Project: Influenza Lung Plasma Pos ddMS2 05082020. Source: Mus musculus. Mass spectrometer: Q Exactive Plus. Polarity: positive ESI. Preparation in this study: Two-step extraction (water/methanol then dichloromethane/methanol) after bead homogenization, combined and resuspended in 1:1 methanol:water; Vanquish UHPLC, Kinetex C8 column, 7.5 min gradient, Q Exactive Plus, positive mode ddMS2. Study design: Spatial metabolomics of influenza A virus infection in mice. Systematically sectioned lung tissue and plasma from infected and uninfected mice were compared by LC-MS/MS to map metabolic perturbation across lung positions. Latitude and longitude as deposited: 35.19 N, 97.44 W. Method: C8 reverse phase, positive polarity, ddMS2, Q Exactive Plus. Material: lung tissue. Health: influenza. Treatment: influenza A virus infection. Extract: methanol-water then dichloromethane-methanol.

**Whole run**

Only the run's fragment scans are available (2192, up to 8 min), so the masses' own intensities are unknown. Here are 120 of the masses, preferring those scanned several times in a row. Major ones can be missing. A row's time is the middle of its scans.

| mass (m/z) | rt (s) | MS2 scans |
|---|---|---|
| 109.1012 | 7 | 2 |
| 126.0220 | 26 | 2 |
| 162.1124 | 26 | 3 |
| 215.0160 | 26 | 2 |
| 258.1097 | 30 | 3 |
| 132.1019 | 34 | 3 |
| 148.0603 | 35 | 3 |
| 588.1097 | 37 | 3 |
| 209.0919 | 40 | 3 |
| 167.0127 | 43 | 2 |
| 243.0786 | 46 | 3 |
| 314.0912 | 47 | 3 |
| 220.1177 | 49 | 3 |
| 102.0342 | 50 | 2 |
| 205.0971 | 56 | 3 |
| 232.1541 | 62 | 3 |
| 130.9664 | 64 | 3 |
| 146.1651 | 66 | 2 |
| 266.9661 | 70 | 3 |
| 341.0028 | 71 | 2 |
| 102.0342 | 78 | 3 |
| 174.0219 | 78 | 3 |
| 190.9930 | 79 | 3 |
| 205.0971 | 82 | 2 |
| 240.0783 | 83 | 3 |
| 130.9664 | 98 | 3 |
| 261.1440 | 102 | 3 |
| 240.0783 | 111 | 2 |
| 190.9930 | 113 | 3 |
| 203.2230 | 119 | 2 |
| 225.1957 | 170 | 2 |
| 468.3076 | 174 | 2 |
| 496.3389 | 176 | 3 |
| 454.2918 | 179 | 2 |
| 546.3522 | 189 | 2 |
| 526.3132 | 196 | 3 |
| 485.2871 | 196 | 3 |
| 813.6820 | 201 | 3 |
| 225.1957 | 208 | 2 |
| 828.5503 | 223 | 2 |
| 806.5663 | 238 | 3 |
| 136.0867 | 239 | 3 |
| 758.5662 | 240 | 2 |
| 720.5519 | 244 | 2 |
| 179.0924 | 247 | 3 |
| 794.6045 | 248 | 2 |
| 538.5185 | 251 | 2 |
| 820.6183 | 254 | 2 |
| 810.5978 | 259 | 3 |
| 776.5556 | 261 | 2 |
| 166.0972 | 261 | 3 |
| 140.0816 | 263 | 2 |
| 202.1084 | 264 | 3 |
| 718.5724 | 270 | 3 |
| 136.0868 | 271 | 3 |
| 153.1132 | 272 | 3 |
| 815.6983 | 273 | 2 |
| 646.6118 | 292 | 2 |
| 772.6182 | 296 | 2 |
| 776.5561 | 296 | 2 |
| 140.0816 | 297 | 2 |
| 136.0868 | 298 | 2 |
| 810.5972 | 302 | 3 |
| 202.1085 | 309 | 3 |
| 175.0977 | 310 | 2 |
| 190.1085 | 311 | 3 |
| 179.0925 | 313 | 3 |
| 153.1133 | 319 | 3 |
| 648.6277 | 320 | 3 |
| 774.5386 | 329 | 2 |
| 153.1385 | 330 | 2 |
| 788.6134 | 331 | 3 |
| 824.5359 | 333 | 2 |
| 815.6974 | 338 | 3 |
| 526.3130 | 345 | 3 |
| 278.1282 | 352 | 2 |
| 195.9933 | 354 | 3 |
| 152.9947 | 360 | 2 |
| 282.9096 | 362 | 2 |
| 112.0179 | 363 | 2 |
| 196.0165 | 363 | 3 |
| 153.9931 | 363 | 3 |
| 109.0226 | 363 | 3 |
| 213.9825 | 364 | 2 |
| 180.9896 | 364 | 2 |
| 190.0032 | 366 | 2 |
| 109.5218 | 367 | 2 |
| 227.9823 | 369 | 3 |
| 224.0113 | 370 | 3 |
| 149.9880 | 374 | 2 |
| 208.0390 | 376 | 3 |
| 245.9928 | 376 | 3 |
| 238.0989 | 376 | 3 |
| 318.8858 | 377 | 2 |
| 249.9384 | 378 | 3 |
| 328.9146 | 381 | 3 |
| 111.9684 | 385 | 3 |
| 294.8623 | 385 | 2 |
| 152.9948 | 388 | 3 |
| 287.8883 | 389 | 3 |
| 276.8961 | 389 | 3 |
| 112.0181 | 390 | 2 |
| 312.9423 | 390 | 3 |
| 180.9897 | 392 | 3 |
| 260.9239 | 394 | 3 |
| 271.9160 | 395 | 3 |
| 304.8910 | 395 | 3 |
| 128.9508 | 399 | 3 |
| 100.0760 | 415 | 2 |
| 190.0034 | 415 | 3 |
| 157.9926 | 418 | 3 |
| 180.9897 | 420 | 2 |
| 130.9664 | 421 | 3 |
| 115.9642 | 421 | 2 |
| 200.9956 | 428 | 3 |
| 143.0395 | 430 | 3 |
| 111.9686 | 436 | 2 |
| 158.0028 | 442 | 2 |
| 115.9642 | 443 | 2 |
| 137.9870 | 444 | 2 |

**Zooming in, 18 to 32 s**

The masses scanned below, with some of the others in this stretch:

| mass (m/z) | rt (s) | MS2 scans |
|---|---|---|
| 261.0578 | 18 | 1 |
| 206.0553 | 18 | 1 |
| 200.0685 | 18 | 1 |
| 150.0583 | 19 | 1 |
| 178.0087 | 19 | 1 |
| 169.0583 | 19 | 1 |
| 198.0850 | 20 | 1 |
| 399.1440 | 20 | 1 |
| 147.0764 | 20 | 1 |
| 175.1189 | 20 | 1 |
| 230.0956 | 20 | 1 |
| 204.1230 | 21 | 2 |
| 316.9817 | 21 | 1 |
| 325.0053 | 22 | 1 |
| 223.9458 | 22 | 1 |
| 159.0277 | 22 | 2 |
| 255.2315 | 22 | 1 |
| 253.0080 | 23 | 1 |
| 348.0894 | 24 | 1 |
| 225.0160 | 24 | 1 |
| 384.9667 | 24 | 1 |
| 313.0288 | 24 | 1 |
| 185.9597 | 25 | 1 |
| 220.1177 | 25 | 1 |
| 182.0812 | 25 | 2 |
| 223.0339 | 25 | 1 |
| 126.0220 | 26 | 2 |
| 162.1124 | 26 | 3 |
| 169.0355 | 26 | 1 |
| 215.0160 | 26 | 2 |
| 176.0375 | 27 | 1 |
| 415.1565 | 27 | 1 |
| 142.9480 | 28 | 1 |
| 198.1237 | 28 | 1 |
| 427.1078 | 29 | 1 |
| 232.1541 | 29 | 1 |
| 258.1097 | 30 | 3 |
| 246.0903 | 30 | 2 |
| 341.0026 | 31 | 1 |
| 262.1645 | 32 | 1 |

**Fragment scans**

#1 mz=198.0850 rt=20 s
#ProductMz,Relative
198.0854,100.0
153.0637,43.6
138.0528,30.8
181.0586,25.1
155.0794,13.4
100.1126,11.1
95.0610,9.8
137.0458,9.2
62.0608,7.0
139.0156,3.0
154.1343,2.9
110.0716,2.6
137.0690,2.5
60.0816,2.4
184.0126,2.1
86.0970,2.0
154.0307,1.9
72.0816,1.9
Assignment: [M+Na]+ of C6H13N3O3. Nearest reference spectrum Citrulline, NC(=O)NCCCC(N)C(=O)O; the fit is partial, so an isomer is as likely.
Annotated peaks: 198.0854 precursor; 181.0586 C6H10N2NaO3+ loss of NH3; 155.0794 C5H12N2NaO2+ loss of HNCO; 153.0637 C5H10N2NaO2+ loss of CH3NO; 138.0528 C5H9NNaO2+ loss of CH4N2O; 137.0690 C5H10N2NaO+ loss of CH3NO2

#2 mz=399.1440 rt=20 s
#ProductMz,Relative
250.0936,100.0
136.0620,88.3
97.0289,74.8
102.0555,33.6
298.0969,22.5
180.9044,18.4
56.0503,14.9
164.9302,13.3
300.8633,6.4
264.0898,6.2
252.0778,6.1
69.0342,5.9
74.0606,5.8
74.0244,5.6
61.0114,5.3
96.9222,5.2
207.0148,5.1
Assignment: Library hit: S-adenosyl-L-methionine; C15H23N6O5S; [M]+; C[S+](CCC(N)C(=O)O)CC1OC(n2cnc3c(N)ncnc32)C(O)C1O. Compound class: 5-deoxyribonucleosides.
Annotated peaks: 298.0969 C11H16N5O3S+ loss of C4H7NO2; 250.0936 C10H12N5O3+ (*CC1OC(n2cnc3c(N)ncnc32)C(O)C1O); 136.0620 C5H6N5+ protonated adenine; 102.0555 C4H8NO2+ (*CCC(N)C(=O)O); 97.0289 C5H5O2+; 74.0606 C3H8NO+; 74.0244 C2H4NO2+; 69.0342 C4H5O+; 61.0114 C2H5S+; 56.0503 C3H6N+

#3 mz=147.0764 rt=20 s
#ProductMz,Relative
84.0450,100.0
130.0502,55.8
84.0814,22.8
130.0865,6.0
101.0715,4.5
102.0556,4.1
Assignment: Glutamine, C5H10N2O3, [M+H]+, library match (level 2). SMILES N=C(O)CCC(N)C(=O)O.
Annotated peaks: 130.0502 C5H8NO3+ loss of NH3; 102.0556 C4H8NO2+ loss of CH3NO; 101.0715 C4H9N2O+ loss of CH2O2; 84.0450 C4H6NO+ loss of CH5NO2

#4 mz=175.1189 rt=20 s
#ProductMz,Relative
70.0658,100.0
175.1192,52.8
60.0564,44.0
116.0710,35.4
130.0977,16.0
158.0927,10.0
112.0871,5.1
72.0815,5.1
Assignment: Putatively Arginine (C6H14N4O2, [M+H]+): NC(CCCNC(=N)N)C(=O)O. (Organic acids and derivatives > Carboxylic acids and derivatives).
Annotated peaks: 175.1192 precursor; 158.0927 C6H12N3O2+ loss of NH3; 130.0977 C5H12N3O+ loss of CH3NO; 116.0710 C5H10NO2+ (*CCCC(N)C(=O)O); 112.0871 C5H10N3+ loss of CH5NO2; 72.0815 C4H10N+ loss of C2H5N3O2; 70.0658 C4H8N+ loss of C2H7N3O2

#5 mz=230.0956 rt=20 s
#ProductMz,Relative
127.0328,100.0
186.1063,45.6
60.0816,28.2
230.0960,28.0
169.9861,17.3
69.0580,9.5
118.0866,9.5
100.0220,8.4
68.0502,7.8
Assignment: Ergothioneine, C9H15N3O2S, [M+H]+, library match (level 2). SMILES C[N+](C)(C)C(Cc1c[nH]c(=S)[nH]1)C(=O)[O-]. Belongs to Carboxylic acids and derivatives.
Annotated peaks: 230.0960 precursor; 186.1063 C8H16N3S+ loss of CO2; 127.0328 C5H7N2S+ loss of C4H9NO2; 100.0220 C4H6NS+ loss of C5H10N2O2; 68.0502 C4H6N+ loss of C5H10N2O2S; 60.0816 C3H10N+ protonated trimethylamine

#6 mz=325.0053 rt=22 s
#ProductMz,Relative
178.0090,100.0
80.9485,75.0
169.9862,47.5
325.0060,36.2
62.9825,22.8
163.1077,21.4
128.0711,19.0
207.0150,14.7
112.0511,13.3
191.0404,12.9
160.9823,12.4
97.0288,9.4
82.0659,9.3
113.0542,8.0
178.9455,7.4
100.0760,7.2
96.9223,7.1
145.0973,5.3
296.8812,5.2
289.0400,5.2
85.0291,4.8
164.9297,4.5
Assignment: Small ions: 112.0511 C4H6N3O+, 100.0760 C5H10NO+, 97.0288 C5H5O2+, 82.0659 C5H8N+. No formula scored well. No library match.

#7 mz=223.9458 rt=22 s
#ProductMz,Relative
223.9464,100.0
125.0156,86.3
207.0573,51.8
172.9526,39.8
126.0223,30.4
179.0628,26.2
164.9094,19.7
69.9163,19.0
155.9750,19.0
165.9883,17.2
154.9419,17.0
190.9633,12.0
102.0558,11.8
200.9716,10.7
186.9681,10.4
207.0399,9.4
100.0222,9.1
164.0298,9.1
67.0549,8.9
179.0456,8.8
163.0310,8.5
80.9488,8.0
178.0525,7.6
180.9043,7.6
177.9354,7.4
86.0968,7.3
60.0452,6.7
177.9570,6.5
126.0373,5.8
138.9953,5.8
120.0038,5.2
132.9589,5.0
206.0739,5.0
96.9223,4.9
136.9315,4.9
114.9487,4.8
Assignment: No formula scored well. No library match.

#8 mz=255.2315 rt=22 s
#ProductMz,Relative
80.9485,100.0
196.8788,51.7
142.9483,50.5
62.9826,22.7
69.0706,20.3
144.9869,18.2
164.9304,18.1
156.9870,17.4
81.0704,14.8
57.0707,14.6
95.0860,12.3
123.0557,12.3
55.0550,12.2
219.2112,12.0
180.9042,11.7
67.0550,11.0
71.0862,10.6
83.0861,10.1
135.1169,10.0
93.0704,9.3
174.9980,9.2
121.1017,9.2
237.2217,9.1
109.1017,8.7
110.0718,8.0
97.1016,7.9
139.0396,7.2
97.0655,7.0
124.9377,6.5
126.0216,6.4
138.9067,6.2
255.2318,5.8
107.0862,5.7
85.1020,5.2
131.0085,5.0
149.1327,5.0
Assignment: Ion formula C16H31O2+; adduct and structure open. A better scan would help confirm this. Much of the strong signal is not assigned to this ion.

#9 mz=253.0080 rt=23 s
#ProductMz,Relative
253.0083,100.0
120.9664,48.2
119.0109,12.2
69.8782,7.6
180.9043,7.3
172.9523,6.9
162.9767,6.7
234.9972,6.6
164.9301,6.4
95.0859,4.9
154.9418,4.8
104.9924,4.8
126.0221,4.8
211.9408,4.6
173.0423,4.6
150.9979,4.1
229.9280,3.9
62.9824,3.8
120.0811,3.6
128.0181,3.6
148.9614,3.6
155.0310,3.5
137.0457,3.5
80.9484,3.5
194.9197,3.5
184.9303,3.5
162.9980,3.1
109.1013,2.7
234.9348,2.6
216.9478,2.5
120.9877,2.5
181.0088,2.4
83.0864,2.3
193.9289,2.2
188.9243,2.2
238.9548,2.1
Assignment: Likely formula C5H11O8P ([M+Na]+, ion C5H11NaO8P+).

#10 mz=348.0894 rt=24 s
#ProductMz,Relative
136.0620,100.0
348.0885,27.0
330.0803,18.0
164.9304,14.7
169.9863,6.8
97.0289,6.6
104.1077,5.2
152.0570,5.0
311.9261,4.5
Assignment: Ion formula C11H19NNaO10+; adduct and structure open. Much of the strong signal is not assigned to this ion.

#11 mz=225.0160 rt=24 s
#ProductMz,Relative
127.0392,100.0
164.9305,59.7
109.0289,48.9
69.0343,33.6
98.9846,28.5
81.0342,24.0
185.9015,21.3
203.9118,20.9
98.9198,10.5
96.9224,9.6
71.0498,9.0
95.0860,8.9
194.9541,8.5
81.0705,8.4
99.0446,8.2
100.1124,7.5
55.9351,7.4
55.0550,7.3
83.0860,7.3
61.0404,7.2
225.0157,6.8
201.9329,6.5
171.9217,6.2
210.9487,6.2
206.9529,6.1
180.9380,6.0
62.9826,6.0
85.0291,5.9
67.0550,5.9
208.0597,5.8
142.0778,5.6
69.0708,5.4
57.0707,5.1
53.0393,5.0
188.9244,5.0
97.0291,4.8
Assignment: Best ion formula, uncertain: C6H10O7P+. (p = 0.73).
Annotated peaks: 225.0157 precursor; 127.0392 C6H7O3+ loss of H3PO4; 109.0289 C6H5O2+; 99.0446 C5H7O2+ loss of CH3O5P; 98.9846 H4O4P+ loss of C6H6O3; 97.0291 C5H5O2+ loss of CH5O5P; 85.0291 C4H5O2+ loss of C2H5O5P; 81.0342 C5H5O+ loss of CH5O6P; 71.0498 C4H7O+ loss of C2H3O6P; 69.0708 C5H9+ loss of CHO7P; 69.0343 C4H5O+ loss of C2H5O6P; 67.0550 C5H7+ loss of CH3O7P; 57.0707 C4H9+ loss of C2HO7P; 55.0550 C4H7+ loss of C2H3O7P; 53.0393 C4H5+ loss of C2H5O7P

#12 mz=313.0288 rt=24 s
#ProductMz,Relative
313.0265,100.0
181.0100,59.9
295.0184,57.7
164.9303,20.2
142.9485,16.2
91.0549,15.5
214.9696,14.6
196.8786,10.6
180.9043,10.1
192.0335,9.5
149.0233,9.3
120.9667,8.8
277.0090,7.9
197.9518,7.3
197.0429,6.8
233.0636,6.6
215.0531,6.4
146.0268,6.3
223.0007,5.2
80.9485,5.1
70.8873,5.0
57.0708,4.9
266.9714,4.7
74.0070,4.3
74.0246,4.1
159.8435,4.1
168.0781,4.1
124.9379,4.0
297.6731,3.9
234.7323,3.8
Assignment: Mass differences fit 2 H2O to 277.0090, HPO3 to 233.0636, H3PO4 to 215.0531. Small ions: 91.0549 C7H7+, 74.0246 C2H4NO2+, 57.0708 C4H9+. No formula scored well. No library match.

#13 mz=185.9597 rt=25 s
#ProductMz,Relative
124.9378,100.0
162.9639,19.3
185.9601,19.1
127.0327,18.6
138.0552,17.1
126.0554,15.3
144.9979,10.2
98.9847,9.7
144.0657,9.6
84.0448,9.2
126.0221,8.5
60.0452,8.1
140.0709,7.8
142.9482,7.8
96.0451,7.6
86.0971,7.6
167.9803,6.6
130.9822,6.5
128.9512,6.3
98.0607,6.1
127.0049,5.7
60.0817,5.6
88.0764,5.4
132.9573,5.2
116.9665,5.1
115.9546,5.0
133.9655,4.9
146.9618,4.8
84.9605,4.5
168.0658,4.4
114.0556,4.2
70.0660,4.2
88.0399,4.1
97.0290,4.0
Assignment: No formula scored well. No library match.

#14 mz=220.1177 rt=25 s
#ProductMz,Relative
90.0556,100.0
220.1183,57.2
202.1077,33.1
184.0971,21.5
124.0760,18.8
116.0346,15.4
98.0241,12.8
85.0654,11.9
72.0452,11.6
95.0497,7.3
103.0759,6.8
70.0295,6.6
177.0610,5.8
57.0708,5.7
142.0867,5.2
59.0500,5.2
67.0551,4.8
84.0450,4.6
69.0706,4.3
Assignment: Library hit: pantothenic acid; C9H17NO5; [M+H]+; CC(C)(CO)C(O)C(=O)NCCC(=O)O. Compound class: Organooxygen compounds.
Annotated peaks: 220.1183 precursor; 202.1077 C9H16NO4+ loss of H2O; 184.0971 C9H14NO3+ loss of 2 H2O; 142.0867 C7H12NO2+ loss of C2H6O3; 124.0760 C7H10NO+; 116.0346 C4H6NO3+ (*C(=O)NCCC(=O)O); 103.0759 C5H11O2+ (*C(O)C(C)(C)CO); 98.0241 C4H4NO2+; 95.0497 C6H7O+; 90.0556 C3H8NO2+ loss of C6H10O3; 85.0654 C5H9O+ loss of C4H9NO4; 72.0452 C3H6NO+ loss of C6H12O4; 70.0295 C3H4NO+ loss of C6H14O4; 69.0706 C5H9+ loss of C4H9NO5; 67.0551 C5H7+ loss of C4H11NO5; 59.0500 C3H7O+ loss of C6H11NO4; 57.0708 C4H9+ loss of C5H9NO5

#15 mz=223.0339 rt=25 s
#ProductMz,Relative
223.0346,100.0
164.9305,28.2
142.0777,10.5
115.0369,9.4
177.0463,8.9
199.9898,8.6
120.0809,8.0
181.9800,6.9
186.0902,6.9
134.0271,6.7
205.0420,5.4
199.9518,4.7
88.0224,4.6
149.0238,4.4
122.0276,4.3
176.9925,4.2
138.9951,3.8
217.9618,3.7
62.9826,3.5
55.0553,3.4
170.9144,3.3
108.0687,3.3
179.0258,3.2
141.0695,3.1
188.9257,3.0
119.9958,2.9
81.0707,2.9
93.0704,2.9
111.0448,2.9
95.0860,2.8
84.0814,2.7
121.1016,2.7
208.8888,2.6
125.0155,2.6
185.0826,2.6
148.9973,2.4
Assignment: Mass differences fit C2H6O to 176.9925. No formula scored well. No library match.

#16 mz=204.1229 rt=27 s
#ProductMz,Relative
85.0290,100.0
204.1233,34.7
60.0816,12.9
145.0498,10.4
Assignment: Ion formula C9H18NO4+; adduct and structure open. (p = 1.00). Likely class: Carboxylic acids and derivatives.
Annotated peaks: 204.1233 precursor; 145.0498 C6H9O4+ loss of C3H9N; 85.0290 C4H5O2+ loss of C5H13NO2; 60.0816 C3H10N+ loss of C6H8O4

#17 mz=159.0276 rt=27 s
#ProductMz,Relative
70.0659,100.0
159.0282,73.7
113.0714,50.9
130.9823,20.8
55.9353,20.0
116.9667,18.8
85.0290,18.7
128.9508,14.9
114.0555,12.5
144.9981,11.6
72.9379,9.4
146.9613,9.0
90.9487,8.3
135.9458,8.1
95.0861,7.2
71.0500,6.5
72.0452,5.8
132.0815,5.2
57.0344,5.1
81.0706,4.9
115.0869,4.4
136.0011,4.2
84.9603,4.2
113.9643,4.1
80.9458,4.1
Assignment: Likely inorganic or metal-containing ion. A better scan would help confirm this. (p = 0.78)

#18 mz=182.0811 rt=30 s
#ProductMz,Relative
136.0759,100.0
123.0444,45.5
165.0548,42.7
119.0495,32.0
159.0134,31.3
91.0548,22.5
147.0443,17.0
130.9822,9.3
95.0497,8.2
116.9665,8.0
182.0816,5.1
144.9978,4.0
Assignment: Ion formula C9H12NO3+; adduct and structure open. (p = 1.00). Likely class: Carboxylic acids and derivatives.
Annotated peaks: 182.0816 precursor; 165.0548 C9H9O3+ loss of NH3; 147.0443 C9H7O2+ loss of H2O + NH3; 136.0759 C8H10NO+ loss of CH2O2; 123.0444 C7H7O2+ loss of C2H5NO; 119.0495 C8H7O+ loss of CH5NO2; 95.0497 C6H7O+ loss of C3H5NO2; 91.0548 C7H7+ loss of C2H5NO3

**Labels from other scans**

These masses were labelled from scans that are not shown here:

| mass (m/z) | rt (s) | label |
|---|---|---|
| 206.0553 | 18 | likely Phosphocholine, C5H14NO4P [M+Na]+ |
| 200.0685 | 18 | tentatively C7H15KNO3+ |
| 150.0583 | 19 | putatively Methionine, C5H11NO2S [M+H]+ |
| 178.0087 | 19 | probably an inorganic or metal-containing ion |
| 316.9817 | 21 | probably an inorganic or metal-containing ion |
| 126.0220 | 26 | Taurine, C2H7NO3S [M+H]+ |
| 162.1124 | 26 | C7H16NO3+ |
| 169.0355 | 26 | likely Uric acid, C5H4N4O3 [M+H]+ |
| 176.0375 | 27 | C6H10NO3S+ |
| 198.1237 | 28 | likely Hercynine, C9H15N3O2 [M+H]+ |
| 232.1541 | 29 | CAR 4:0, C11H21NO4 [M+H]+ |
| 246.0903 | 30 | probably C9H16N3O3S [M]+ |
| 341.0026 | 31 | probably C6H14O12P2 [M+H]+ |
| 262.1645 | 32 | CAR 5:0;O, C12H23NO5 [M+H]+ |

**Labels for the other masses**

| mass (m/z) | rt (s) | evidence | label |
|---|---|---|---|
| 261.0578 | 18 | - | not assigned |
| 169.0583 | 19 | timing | probably [M+Na]+ of the molecule that gives 147.0764 (putatively Glutamine) |
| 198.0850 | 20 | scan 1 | tentatively Citrulline or an isomer, C6H13N3O3 [M+Na]+ |
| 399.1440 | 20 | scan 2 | putatively S-adenosyl-L-methionine, C15H23N6O5S [M]+ |
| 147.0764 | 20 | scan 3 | putatively Glutamine, C5H10N2O3 [M+H]+ |
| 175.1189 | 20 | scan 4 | putatively Arginine, C6H14N4O2 [M+H]+ |
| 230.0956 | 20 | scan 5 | putatively Ergothioneine, C9H15N3O2S [M+H]+ |
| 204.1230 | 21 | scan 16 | C9H18NO4+ |
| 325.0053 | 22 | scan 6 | not assigned |
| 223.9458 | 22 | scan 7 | not assigned |
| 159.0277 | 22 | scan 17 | probably an inorganic or metal-containing ion |
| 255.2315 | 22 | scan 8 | probably C16H31O2+ (the spectrum may be mixed) |
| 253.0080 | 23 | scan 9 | probably C5H11O8P [M+Na]+ |
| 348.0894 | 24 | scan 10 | probably C11H19NNaO10+ (the spectrum may be mixed) |
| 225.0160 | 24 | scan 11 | tentatively C6H10O7P+ |
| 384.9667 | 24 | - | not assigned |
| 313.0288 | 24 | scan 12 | not assigned |
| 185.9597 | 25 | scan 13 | not assigned |
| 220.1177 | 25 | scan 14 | putatively pantothenic acid, C9H17NO5 [M+H]+ |
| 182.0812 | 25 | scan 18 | C9H12NO3+ |
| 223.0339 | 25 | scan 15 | not assigned |
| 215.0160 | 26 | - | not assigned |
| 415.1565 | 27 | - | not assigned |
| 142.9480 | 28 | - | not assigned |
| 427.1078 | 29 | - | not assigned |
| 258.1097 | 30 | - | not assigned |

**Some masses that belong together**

- At 20 s, 2 masses probably come from one molecule, putatively Glutamine (C5H10N2O3): 147.0764 [M+H]+ and 169.0583 [M+Na]+.